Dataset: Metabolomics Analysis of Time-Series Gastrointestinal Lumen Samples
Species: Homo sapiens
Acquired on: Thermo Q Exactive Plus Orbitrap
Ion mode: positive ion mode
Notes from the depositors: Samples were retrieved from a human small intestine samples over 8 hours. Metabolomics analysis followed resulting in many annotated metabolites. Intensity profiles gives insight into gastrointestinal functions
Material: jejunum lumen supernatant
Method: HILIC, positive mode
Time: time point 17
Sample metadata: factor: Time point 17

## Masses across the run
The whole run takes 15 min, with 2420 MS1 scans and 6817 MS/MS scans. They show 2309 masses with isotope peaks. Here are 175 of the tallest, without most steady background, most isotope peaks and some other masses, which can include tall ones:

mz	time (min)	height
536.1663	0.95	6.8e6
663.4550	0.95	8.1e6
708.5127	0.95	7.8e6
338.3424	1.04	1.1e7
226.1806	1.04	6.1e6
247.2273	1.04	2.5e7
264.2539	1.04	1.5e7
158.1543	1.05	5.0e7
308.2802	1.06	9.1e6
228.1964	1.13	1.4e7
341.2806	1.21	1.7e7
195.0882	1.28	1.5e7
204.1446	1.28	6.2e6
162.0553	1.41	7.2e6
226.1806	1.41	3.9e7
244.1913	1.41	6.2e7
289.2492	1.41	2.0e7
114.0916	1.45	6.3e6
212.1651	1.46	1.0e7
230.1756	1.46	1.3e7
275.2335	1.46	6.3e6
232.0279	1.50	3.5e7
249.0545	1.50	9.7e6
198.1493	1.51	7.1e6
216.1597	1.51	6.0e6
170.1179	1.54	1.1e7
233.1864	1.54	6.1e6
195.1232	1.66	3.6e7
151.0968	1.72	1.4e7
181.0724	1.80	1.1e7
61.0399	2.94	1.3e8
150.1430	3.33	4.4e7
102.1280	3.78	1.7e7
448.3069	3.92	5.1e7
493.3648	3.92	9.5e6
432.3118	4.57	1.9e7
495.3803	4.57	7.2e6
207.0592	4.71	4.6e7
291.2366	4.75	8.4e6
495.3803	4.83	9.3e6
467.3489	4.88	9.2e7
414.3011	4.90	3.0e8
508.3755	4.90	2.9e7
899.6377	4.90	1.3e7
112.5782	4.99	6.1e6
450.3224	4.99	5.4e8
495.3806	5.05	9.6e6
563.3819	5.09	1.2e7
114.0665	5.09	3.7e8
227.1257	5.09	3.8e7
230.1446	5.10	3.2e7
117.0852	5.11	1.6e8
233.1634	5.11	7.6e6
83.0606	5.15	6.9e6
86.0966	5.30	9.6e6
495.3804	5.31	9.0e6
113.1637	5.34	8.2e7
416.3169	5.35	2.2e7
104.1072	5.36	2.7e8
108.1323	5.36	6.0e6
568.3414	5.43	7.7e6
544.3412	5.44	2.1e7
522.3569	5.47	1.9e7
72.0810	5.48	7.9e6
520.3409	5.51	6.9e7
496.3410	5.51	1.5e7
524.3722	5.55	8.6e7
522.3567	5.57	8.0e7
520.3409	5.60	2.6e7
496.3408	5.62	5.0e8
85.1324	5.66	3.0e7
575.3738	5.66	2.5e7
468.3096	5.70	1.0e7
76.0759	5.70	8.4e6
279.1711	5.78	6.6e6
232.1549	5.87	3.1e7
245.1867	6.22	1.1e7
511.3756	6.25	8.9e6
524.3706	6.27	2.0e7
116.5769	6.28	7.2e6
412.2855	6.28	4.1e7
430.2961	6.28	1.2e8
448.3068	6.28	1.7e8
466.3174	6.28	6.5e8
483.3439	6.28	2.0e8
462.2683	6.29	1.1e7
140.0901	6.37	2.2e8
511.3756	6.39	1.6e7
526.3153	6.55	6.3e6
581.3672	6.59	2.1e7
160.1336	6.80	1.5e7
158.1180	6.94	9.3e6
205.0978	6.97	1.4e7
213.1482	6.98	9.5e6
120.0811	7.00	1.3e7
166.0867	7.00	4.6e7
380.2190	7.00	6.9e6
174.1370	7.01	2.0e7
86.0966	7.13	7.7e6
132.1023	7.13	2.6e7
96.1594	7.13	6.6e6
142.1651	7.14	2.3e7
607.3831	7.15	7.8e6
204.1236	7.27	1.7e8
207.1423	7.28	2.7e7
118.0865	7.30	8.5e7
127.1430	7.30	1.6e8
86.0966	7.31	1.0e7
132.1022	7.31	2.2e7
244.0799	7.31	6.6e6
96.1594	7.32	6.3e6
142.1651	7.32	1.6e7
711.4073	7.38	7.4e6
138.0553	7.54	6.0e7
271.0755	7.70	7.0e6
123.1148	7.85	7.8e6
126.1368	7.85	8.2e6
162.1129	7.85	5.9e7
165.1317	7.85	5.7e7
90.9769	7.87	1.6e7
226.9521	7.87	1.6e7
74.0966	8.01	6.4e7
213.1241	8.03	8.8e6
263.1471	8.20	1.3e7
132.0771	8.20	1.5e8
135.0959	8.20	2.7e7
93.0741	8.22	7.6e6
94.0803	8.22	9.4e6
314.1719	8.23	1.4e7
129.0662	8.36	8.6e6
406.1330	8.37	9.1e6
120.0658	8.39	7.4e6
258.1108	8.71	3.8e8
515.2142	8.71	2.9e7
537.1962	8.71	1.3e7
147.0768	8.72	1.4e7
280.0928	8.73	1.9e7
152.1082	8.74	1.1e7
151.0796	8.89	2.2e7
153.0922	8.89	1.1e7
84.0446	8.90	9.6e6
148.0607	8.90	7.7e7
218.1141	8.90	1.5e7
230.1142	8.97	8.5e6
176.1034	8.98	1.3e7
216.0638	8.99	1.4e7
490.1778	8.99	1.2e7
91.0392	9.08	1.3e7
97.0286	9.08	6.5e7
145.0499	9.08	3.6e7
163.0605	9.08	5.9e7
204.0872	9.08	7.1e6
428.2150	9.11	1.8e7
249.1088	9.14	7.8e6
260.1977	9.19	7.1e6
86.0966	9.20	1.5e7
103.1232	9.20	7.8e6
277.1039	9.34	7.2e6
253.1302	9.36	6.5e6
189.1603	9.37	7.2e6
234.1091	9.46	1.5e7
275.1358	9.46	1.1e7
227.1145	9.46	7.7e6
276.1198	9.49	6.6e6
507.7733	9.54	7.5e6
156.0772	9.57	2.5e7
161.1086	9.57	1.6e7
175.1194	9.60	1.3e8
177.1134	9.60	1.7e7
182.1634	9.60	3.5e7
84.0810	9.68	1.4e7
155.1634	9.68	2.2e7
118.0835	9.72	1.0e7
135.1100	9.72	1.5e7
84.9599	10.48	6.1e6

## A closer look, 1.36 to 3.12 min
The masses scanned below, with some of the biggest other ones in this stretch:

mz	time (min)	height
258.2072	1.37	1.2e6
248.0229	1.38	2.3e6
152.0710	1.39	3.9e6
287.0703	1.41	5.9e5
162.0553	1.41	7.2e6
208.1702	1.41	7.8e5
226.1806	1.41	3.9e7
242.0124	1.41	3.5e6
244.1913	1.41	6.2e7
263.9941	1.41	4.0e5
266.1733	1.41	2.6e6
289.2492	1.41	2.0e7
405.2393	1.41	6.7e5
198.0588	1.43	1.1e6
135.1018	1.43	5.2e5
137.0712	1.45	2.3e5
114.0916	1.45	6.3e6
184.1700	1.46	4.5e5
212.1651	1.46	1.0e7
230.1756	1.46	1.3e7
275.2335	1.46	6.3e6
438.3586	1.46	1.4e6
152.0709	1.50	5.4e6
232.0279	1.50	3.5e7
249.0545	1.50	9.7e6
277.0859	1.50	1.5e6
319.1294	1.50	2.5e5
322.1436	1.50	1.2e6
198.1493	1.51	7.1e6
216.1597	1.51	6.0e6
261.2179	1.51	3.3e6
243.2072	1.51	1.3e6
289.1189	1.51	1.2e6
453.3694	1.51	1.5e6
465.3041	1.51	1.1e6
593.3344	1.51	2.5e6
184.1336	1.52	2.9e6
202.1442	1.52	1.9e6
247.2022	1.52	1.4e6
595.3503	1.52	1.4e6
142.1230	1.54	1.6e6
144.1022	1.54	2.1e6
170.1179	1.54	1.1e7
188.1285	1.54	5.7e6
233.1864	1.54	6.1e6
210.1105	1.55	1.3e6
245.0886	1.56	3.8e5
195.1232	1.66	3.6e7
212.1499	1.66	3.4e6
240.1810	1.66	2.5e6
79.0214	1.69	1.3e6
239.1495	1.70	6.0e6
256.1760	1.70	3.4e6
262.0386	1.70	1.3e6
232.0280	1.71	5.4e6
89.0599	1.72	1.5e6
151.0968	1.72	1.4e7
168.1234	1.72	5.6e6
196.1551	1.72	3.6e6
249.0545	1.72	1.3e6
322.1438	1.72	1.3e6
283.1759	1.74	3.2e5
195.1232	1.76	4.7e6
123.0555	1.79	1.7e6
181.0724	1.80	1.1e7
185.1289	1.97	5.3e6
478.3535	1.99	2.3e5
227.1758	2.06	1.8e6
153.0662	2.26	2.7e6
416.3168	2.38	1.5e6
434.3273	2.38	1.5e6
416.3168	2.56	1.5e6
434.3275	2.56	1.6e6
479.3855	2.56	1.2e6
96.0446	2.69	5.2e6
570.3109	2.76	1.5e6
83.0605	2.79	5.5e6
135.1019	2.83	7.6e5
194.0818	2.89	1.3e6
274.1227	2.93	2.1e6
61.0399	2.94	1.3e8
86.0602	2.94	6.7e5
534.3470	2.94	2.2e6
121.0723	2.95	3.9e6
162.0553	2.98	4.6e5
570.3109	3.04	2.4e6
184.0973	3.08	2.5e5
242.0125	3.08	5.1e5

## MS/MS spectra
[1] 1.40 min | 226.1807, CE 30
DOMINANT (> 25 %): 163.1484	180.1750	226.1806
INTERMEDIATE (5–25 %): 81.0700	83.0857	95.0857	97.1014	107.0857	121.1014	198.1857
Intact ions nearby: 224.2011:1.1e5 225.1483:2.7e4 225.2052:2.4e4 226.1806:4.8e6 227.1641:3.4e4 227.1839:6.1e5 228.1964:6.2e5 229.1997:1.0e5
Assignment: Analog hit: FA 13:1;O2 | [M+H-H2O]+ | delta -0.9840 | +HN -O. Ion formula C13H24NO2+. Probably O replaced by NH (such as acid to amide); the site is not known. The formula is firmer than the structure.

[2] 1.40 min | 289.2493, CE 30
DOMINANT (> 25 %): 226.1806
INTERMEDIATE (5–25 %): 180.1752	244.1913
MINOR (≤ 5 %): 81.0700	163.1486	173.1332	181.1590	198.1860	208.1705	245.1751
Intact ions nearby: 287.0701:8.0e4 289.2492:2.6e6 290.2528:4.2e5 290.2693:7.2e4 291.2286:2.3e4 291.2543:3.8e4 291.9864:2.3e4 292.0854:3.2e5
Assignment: Best ion formula, uncertain: C15H33N2O3+.

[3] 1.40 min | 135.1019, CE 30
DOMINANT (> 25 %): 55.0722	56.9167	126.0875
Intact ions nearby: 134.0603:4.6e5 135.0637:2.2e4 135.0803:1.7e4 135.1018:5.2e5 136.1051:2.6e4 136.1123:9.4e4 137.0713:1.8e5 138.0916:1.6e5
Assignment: Best ion formula, uncertain: C6H15O3+.

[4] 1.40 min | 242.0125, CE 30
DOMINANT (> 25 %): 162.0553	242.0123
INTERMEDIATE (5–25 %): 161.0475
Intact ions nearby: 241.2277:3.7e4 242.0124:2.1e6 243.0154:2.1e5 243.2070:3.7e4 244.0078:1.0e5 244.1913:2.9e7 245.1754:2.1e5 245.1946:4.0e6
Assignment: Likely formula C9H7NO5S ([M+H]+, ion C9H8NO5S+).
Structure candidates for C9H7NO5S [M+H]+, most likely first:
  (8-hydroxyquinolin-5-yl) hydrogen sulfate, O=S(=O)(O)Oc1ccc(O)c2ncccc12 (0.12)
  not listed (0.88)

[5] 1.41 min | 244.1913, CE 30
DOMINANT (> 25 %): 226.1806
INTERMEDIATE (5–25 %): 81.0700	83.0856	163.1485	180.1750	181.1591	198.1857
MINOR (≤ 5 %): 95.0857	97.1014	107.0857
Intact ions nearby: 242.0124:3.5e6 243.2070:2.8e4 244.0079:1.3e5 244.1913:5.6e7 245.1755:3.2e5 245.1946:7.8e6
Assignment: Likely formula C13H25NO3 ([M+H]+, ion C13H26NO3+). Likely class: Fatty Acyls.
Structure candidates for C13H25NO3 [M+H]+, most likely first:
  13-amino-13-oxotridecanoic acid, NC(=O)CCCCCCCCCCCC(=O)O (in silico) (0.21)
  not listed (0.79)

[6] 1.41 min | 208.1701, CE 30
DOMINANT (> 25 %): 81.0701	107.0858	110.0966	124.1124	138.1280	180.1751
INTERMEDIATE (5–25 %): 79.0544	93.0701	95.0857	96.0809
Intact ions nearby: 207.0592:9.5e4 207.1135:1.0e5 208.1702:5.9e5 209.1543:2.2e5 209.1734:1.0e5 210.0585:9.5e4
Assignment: Comes out with scan 5, and the two masses fit one molecule, C13H25NO3, as [M+H]+ there and [M+H-2H2O]+ here. That would make the ion C13H22NO+.

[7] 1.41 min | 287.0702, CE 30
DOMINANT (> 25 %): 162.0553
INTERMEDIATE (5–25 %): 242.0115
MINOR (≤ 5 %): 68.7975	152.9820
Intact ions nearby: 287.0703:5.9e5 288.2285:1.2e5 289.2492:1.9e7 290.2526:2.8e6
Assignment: Fragment formulas: 242.0115 C9H8NO5S+, 162.0553 C9H8NO2+. Likely formula C11H14N2O5S ([M+H]+, ion C11H15N2O5S+).
Structure candidates for C11H14N2O5S [M+H]+, most likely first:
  CC(=O)Nc1ccc(C(=O)NCCS(=O)(=O)O)cc1 (in silico) (0.09)
  Cc1c(NC=O)cccc1C(=O)NCCS(=O)(=O)O (in silico) (0.04)
  Cc1cc(C(=O)NCCS(=O)(=O)O)ccc1NC=O (in silico) (0.03)
  not listed (0.84)

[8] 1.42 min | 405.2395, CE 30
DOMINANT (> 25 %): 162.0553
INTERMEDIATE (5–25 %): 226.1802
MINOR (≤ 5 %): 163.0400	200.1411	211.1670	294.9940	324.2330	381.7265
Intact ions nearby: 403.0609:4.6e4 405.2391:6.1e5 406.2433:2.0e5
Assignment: Assigned ions: 226.1802 C13H24NO2+, 162.0553 C9H8NO2+. Best ion formula, uncertain: C22H33N2O5+.

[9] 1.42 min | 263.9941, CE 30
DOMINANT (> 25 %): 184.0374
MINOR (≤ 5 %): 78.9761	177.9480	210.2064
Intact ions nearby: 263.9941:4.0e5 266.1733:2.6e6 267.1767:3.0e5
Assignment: Elutes with scan 4, and the two masses fit one molecule, C9H7NO5S, as [M+H]+ there and [M+Na]+ here. So this ion is probably C9H7NNaO5S+.

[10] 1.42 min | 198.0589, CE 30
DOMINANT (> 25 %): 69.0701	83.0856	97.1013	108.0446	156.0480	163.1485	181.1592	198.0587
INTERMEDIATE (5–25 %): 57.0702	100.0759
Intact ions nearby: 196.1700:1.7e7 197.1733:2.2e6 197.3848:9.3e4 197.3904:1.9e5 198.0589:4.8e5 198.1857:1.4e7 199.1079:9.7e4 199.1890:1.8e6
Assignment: Losses from the precursor: C2H2O to 156.0480. Best ion formula, uncertain: C9H12NO2S+. The spectrum may be mixed.

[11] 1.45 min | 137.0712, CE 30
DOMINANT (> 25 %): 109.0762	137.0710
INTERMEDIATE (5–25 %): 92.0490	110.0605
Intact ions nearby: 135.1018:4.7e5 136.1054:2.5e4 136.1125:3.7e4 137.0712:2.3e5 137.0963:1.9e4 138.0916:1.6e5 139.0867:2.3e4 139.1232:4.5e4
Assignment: Fragments: 110.0605 C6H8NO+, 109.0762 C6H9N2+, 92.0490 C6H6N+. Ion formula C7H9N2O+; adduct and structure open.

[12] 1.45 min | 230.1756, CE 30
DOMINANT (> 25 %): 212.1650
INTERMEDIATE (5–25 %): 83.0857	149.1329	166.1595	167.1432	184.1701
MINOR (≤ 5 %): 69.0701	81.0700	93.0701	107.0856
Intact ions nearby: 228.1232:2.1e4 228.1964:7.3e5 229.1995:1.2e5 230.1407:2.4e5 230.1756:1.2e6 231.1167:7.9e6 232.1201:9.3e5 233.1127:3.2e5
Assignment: Likely formula C12H23NO3 ([M+H]+, ion C12H24NO3+). Likely class: Fatty Acyls.
Structure candidates for C12H23NO3 [M+H]+, most likely first:
  12-amino-12-oxododecanoic acid, NC(=O)CCCCCCCCCCC(=O)O (in silico) (0.21)
  not listed (0.79)

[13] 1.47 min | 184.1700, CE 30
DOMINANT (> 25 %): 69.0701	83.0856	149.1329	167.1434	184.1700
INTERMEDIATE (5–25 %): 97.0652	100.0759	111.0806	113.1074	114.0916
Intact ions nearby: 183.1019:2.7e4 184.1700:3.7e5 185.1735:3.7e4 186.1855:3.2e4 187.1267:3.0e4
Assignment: Fragments: 167.1434 C11H19O+, 149.1329 C11H17+, 83.0856 C6H11+, 69.0701 C5H9+. Ion formula C11H22NO+; adduct and structure open.
Structure candidates for C11H23NO2 [M+H-H2O]+, most likely first:
  3-hydroxyundecanamide, CCCCCCCCC(O)CC(N)=O (0.28)
  5-hydroxyundecanamide, CCCCCCC(O)CCCC(N)=O (0.04)
  not listed (0.68)

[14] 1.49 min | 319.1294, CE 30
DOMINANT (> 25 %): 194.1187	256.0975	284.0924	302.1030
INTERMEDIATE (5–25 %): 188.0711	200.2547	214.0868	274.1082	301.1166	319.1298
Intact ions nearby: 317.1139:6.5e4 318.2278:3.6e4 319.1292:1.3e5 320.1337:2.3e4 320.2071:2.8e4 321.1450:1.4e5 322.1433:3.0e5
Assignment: Fragments: 302.1030 C16H16NO5+, 284.0924 C16H14NO4+, 256.0975 C15H14NO3+, 214.0868 C13H12NO2+, 194.1187 C11H16NO2+, 188.0711 C11H10NO2+. Ion formula C16H19N2O5+; adduct and structure open.

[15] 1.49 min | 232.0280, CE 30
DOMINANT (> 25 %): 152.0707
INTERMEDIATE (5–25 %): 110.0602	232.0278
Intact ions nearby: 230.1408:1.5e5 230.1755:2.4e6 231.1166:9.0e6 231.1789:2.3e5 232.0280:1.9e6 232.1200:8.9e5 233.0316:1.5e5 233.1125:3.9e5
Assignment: C8H9NO5S, seen as [M+H]+; assigned to Paracetamol sulfate, CC(=O)Nc1ccc(OS(=O)(=O)O)cc1. Likely class: Organic sulfuric acids and derivatives.
Structure candidates for C8H9NO5S [M+H]+, most likely first:
  Paracetamol sulfate, CC(=O)Nc1ccc(OS(=O)(=O)O)cc1 (0.91)
  not listed (0.09)

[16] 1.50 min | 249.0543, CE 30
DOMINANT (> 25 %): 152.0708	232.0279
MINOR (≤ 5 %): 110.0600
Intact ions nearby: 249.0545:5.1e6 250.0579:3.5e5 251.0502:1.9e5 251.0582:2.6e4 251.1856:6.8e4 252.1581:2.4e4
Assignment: Comes out with scan 15, and together they fit one molecule, C8H9NO5S, as [M+H]+ there and [M+NH4]+ here. C8H9NO5S, seen as [M+NH4]+; assigned to Paracetamol sulfate, CC(=O)Nc1ccc(OS(=O)(=O)O)cc1. Likely class: Organic sulfuric acids and derivatives.
Structure candidates for C8H9NO5S [M+NH4]+, most likely first:
  Paracetamol sulfate, CC(=O)Nc1ccc(OS(=O)(=O)O)cc1 (0.96)
  not listed (0.04)

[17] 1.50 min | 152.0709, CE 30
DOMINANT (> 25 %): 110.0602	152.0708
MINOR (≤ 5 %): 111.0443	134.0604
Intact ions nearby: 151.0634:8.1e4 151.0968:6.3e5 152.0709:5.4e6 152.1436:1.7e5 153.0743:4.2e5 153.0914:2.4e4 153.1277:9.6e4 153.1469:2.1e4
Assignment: Ion formula C8H10NO2+; adduct and structure open. May be an in-source fragment.

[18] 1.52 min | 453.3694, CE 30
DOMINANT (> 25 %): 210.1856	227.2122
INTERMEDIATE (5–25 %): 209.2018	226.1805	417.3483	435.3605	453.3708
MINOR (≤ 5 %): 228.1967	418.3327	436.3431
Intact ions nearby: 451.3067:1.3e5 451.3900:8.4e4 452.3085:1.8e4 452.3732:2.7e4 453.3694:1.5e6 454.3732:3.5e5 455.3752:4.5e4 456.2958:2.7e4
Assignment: Assigned product ions: 418.3327 C26H44NO3+, 417.3483 C26H45N2O2+, 227.2122 C13H27N2O+, 226.1805 C13H24NO2+, 210.1856 C13H24NO+, 209.2018 C13H25N2+. Best ion formula, uncertain: C26H49N2O4+.

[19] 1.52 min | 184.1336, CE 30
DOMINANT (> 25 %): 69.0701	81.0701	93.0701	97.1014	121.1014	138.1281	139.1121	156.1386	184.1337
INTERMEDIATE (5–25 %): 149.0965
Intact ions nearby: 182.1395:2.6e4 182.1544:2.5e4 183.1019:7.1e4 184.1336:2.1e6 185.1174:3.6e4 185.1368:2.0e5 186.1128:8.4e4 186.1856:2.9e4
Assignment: Assigned ions: 139.1121 C9H15O+, 138.1281 C9H16N+, 121.1014 C9H13+, 97.1014 C7H13+, 93.0701 C7H9+, 69.0701 C5H9+. Ion formula C10H18NO2+; adduct and structure open.

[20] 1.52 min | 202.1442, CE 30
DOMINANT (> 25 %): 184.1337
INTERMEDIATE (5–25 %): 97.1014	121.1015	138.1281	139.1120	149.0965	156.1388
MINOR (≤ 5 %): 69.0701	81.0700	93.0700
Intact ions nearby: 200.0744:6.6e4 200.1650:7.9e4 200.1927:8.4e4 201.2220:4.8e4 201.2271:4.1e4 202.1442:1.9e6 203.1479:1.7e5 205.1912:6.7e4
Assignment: Losses from the precursor: H2O to 184.1337, CH2O2 to 156.1388, CH2O2 + H2O to 138.1281. Assigned ions: 184.1337 C10H18NO2+, 121.1015 C9H13+. [M+H]+ of C10H19NO3; best candidate, uncertain: 10-amino-10-oxodecanoic acid, NC(=O)CCCCCCCCC(=O)O. Likely class: Fatty Acyls.
Structure candidates for C10H19NO3 [M+H]+, most likely first:
  10-amino-10-oxodecanoic acid, NC(=O)CCCCCCCCC(=O)O (0.62)
  8-amino-3,6-dimethyl-8-oxooctanoic acid, CC(CCC(C)CC(=O)O)CC(N)=O (0.08)
  not listed (0.30)

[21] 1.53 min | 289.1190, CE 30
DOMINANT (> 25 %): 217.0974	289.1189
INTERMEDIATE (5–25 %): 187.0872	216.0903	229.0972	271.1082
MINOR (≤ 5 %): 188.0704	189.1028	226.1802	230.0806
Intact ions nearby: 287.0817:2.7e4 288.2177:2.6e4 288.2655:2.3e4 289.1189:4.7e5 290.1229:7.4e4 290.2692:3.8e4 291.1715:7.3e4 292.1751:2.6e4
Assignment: Ion formula C15H17N2O4+; adduct and structure open.

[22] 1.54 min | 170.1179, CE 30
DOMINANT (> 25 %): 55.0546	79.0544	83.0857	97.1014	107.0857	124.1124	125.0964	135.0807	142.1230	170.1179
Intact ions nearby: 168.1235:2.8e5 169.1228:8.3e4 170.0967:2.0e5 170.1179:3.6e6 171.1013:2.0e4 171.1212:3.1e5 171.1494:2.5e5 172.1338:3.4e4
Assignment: Assigned ions: 125.0964 C8H13O+, 107.0857 C8H11+, 97.1014 C7H13+. Ion formula C9H16NO2+; adduct and structure open.

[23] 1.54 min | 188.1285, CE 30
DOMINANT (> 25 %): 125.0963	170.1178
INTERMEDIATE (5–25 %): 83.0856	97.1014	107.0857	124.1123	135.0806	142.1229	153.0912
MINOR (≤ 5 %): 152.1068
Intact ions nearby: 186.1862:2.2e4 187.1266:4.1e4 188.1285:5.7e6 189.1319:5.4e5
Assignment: Likely formula C9H17NO3 ([M+H]+, ion C9H18NO3+). Likely class: Fatty Acyls.
Structure candidates for C9H17NO3 [M+H]+, most likely first:
  9-amino-9-oxononanoic acid, NC(=O)CCCCCCCC(=O)O (0.33)
  8-amino-7-oxononanoic acid, CC(N)C(=O)CCCCCC(=O)O (0.07)
  8-amino-2-methyl-8-oxooctanoic acid, CC(CCCCCC(N)=O)C(=O)O (0.05)
  not listed (0.55)

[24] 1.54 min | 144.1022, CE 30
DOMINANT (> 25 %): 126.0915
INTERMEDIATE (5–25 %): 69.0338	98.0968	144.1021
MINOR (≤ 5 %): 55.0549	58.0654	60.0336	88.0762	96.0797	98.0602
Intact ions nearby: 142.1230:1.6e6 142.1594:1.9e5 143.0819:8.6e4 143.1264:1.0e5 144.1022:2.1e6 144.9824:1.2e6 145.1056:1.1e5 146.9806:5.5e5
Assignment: Ion formula C7H14NO2+; adduct and structure open.

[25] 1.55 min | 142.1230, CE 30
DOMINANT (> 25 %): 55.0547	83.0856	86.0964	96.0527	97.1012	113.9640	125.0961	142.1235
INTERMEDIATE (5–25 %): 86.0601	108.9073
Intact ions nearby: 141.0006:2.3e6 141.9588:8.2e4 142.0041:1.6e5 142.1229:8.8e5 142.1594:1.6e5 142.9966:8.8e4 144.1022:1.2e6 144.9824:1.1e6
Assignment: Appears at about the same time as scan 23, whose fragments include this mass, so it may be a piece formed before the scan. From this scan alone: Ion formula C8H16NO+; adduct and structure open.

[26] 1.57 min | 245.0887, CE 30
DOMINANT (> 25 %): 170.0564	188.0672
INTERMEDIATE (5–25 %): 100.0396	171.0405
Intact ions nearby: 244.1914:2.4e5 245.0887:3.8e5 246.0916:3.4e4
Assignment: Assigned ions: 188.0672 C6H10N3O4+, 170.0564 C6H8N3O3+. Likely formula C8H12N4O5 ([M+H]+, ion C8H13N4O5+). Likely class: Carboxylic acids and derivatives.

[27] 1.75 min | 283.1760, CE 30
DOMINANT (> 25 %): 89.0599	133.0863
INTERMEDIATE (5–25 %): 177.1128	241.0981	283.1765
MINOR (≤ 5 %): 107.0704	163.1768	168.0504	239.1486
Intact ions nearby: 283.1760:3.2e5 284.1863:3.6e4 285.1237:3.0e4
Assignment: Peaks explained: 177.1128 C8H17O4+, 133.0863 C6H13O3+, 89.0599 C4H9O2+. [M+H]+ of C12H26O7, probably Hexaethylene glycol, OCCOCCOCCOCCOCCOCCO. Likely class: Organooxygen compounds.
Structure candidates for C12H26O7 [M+H]+, most likely first:
  Hexaethylene glycol, OCCOCCOCCOCCOCCOCCO (0.83)
  not listed (0.17)

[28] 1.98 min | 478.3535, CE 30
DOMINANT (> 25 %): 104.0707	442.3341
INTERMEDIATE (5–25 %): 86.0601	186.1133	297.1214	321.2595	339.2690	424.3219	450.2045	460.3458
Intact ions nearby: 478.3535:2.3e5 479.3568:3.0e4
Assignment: Losses from the precursor: 3 H2O to 424.3219. Likely formula C28H47NO5 ([M+H]+, ion C28H48NO5+).

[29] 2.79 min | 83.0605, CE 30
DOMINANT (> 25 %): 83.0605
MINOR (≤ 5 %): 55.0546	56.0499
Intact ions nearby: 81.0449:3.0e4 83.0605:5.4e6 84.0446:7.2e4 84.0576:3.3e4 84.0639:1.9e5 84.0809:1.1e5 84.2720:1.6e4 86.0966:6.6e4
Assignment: Losses from the precursor: HCN to 56.0499. Likely formula C4H6N2 ([M+H]+, ion C4H7N2+).
Structure candidates for C4H6N2 [M+H]+, most likely first:
  Fomepizole, Cc1cn[nH]c1 (0.35)
  4-methylimidazole, Cc1cnc[nH]1 (0.05)
  N-methylpyrazole, Cn1cccn1 (0.04)
  5-methyl-1H-pyrazole, Cc1ccn[nH]1 (0.03)
  1-Methylimidazole, Cn1ccnc1 (0.03)
  not listed (0.50)

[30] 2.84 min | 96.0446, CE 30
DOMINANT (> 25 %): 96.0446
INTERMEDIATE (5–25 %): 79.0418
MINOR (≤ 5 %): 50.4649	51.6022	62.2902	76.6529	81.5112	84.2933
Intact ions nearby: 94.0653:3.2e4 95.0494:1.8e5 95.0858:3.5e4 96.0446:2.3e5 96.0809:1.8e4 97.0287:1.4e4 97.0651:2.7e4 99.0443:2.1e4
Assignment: Likely formula C5H5NO ([M+H]+, ion C5H6NO+). A better scan would help confirm this.
Structure candidates for C5H5NO [M+H]+, most likely first:
  Pyridine-N-oxide, [O-][n+]1ccccc1 (0.24)
  not listed (0.76)

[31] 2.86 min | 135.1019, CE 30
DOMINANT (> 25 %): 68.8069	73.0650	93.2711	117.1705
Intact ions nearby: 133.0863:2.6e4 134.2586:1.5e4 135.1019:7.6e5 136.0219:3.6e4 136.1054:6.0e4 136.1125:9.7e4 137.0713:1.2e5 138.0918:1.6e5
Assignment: Ion formula C6H15O3+; adduct and structure open. A better scan would help confirm this. Some main peaks are unassigned, so the spectrum may be mixed.

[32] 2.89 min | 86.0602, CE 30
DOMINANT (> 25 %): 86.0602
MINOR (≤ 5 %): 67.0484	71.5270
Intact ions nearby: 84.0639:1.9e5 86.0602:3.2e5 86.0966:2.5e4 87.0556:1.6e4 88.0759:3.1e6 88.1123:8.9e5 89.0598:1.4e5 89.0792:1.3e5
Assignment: Ion formula C4H8NO+; adduct and structure open. May be an in-source fragment.

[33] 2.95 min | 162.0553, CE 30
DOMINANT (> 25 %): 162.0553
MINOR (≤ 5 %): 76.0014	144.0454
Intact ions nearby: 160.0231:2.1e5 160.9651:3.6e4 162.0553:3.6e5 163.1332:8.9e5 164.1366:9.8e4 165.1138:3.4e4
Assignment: Losses from the precursor: H2O to 144.0454. Best ion formula, uncertain: C9H8NO2+. May be an in-source fragment.

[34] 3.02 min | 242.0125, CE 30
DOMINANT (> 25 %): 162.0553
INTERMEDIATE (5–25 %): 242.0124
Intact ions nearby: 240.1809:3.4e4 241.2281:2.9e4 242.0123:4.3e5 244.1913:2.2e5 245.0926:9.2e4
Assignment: Losses from the precursor: SO3 to 162.0553. Best ion formula, uncertain: C9H8NO5S+. A better scan would help confirm this.

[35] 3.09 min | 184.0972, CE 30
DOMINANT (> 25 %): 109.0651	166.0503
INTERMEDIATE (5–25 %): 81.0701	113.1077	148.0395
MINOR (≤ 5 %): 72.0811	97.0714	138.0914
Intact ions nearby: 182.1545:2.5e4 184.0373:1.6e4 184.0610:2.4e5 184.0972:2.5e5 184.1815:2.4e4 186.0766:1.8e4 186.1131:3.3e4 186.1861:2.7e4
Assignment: Losses from the precursor: C2H5NO2 to 109.0651. Peaks explained: 109.0651 C7H9O+, 81.0701 C6H9+. Best ion formula, uncertain: C9H14NO3+. The spectrum may be mixed.

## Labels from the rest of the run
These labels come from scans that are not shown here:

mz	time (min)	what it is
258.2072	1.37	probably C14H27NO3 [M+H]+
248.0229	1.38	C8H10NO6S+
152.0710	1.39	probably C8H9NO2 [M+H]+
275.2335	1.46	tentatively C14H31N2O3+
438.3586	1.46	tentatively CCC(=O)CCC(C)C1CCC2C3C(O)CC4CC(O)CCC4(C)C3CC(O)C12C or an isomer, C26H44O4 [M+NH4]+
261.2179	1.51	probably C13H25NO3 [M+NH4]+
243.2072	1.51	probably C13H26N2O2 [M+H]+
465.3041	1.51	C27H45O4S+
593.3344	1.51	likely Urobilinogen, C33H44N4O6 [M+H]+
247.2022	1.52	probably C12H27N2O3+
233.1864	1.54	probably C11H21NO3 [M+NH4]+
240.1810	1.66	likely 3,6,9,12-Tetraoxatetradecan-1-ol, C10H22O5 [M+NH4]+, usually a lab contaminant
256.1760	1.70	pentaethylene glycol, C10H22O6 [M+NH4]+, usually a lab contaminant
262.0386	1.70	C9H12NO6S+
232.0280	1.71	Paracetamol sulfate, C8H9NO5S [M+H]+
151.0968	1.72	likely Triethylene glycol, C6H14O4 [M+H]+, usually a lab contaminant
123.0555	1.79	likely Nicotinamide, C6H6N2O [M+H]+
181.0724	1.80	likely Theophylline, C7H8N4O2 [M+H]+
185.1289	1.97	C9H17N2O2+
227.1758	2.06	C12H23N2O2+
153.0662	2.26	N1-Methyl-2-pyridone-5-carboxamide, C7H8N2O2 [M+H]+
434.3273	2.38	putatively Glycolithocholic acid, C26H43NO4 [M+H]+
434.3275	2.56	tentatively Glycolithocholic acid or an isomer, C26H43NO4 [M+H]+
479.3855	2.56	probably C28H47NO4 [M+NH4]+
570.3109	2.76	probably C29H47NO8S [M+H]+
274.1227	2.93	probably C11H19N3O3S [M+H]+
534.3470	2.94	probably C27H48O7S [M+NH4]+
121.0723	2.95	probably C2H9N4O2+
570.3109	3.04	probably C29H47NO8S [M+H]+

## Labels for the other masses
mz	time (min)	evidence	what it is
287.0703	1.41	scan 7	probably C11H14N2O5S [M+H]+
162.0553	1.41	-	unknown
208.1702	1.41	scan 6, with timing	probably [M+H-2H2O]+ of the molecule that gives 244.1913 (C13H25NO3)
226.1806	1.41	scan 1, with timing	probably [M+H-H2O]+ of the molecule that gives 244.1913 (C13H25NO3)
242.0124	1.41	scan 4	probably C9H7NO5S [M+H]+
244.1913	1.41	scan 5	probably C13H25NO3 [M+H]+
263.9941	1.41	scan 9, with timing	probably [M+Na]+ of the molecule that gives 242.0124 (C9H7NO5S)
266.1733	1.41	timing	probably [M+Na]+ of the molecule that gives 244.1913 (C13H25NO3)
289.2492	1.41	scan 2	tentatively C15H33N2O3+
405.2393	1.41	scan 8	tentatively C22H33N2O5+
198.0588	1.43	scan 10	tentatively C9H12NO2S+ (the spectrum may be mixed)
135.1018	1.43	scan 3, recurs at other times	tentatively C6H15O3+ (perhaps background, or a peak's tail)
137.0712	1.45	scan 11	C7H9N2O+
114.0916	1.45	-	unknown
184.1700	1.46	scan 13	C11H22NO+
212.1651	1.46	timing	probably [M+H-H2O]+ of the molecule that gives 230.1756 (C12H23NO3)
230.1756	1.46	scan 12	probably C12H23NO3 [M+H]+
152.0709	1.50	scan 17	C8H10NO2+
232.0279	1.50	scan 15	Paracetamol sulfate, C8H9NO5S [M+H]+
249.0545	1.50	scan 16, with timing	probably [M+NH4]+ of the molecule that gives 232.0279 (Paracetamol sulfate)
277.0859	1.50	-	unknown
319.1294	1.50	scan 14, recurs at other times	C16H19N2O5+ (perhaps background, or a peak's tail)
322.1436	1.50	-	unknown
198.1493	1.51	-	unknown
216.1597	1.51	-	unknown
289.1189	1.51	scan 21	C15H17N2O4+
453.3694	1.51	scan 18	tentatively C26H49N2O4+
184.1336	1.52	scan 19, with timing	probably [M+H-H2O]+ of the molecule that gives 202.1442 (tentatively 10-amino-10-oxodecanoic acid)
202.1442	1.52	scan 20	tentatively 10-amino-10-oxodecanoic acid, C10H19NO3 [M+H]+
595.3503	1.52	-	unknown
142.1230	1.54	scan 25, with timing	C8H16NO+, probably an in-source fragment of the molecule that gives 188.1285 (C9H17NO3)
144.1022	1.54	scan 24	C7H14NO2+
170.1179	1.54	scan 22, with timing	probably [M+H-H2O]+ of the molecule that gives 188.1285 (C9H17NO3)
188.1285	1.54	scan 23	probably C9H17NO3 [M+H]+
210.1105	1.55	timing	probably [M+Na]+ of the molecule that gives 188.1285 (C9H17NO3)
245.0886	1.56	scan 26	probably C8H12N4O5 [M+H]+
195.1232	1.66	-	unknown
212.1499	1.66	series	likely a PEG-type polymer or detergent, in a series 44.026 Da apart in neutral mass
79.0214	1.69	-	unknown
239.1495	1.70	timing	probably [M+H]+ of the molecule that gives 256.1760 (pentaethylene glycol), usually a lab contaminant
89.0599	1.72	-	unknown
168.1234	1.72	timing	probably [M+NH4]+ of the molecule that gives 151.0968 (likely Triethylene glycol), usually a lab contaminant
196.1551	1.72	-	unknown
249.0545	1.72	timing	probably [M+NH4]+ of the molecule that gives 232.0280 (Paracetamol sulfate)
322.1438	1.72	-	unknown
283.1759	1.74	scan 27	likely Hexaethylene glycol, C12H26O7 [M+H]+, usually a lab contaminant
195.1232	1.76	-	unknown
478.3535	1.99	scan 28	probably C28H47NO5 [M+H]+
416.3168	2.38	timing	probably [M+H-H2O]+ of the molecule that gives 434.3273 (putatively Glycolithocholic acid)
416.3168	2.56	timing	probably [M+H-H2O]+ of the molecule that gives 434.3275 (tentatively Glycolithocholic acid or an isomer)
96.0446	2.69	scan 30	probably C5H5NO [M+H]+
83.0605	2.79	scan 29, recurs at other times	probably C4H6N2 [M+H]+ (perhaps background, or a peak's tail)
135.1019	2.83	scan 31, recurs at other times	probably C6H15O3+ (the spectrum may be mixed) (perhaps background, or a peak's tail)
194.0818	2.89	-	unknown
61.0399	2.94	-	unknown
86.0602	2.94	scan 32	probably C4H8NO+
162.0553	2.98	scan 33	tentatively C9H8NO2+
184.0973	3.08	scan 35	tentatively C9H14NO3+ (the spectrum may be mixed)
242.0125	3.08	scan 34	tentatively C9H8NO5S+

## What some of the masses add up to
- At 1.41 min, 4 masses probably come from one molecule, C13H25NO3: 244.1913 [M+H]+, 266.1733 [M+Na]+, 226.1806 [M+H-H2O]+ and 208.1702 [M+H-2H2O]+.
- At 1.41 min, 2 masses probably come from one molecule, C9H7NO5S: 242.0124 [M+H]+ and 263.9941 [M+Na]+.
- At 1.46 min, 2 masses probably come from one molecule, C12H23NO3: 230.1756 [M+H]+ and 212.1651 [M+H-H2O]+.
- At 1.50 min, 2 masses probably come from one molecule, Paracetamol sulfate (C8H9NO5S): 232.0279 [M+H]+ and 249.0545 [M+NH4]+.
- At 1.52 min, 2 masses probably come from one molecule, tentatively 10-amino-10-oxodecanoic acid (C10H19NO3): 202.1442 [M+H]+ and 184.1336 [M+H-H2O]+.
- At 1.54 min, 4 masses probably come from one molecule, C9H17NO3: 188.1285 [M+H]+, 210.1105 [M+Na]+, 170.1179 [M+H-H2O]+ and 142.1230 fragment.
- At 1.70 min, 2 masses probably come from one molecule, pentaethylene glycol (C10H22O6), usually a lab contaminant: 256.1760 [M+NH4]+ and 239.1495 [M+H]+.
- At 1.71 min, 2 masses probably come from one molecule, Paracetamol sulfate (C8H9NO5S): 232.0280 [M+H]+ and 249.0545 [M+NH4]+.
- At 1.72 min, 2 masses probably come from one molecule, likely Triethylene glycol (C6H14O4), usually a lab contaminant: 151.0968 [M+H]+ and 168.1234 [M+NH4]+.
- At 2.38 min, 2 masses probably come from one molecule, putatively Glycolithocholic acid (C26H43NO4): 434.3273 [M+H]+ and 416.3168 [M+H-H2O]+.
- At 2.56 min, 2 masses probably come from one molecule, tentatively Glycolithocholic acid or an isomer (C26H43NO4): 434.3275 [M+H]+ and 416.3168 [M+H-H2O]+.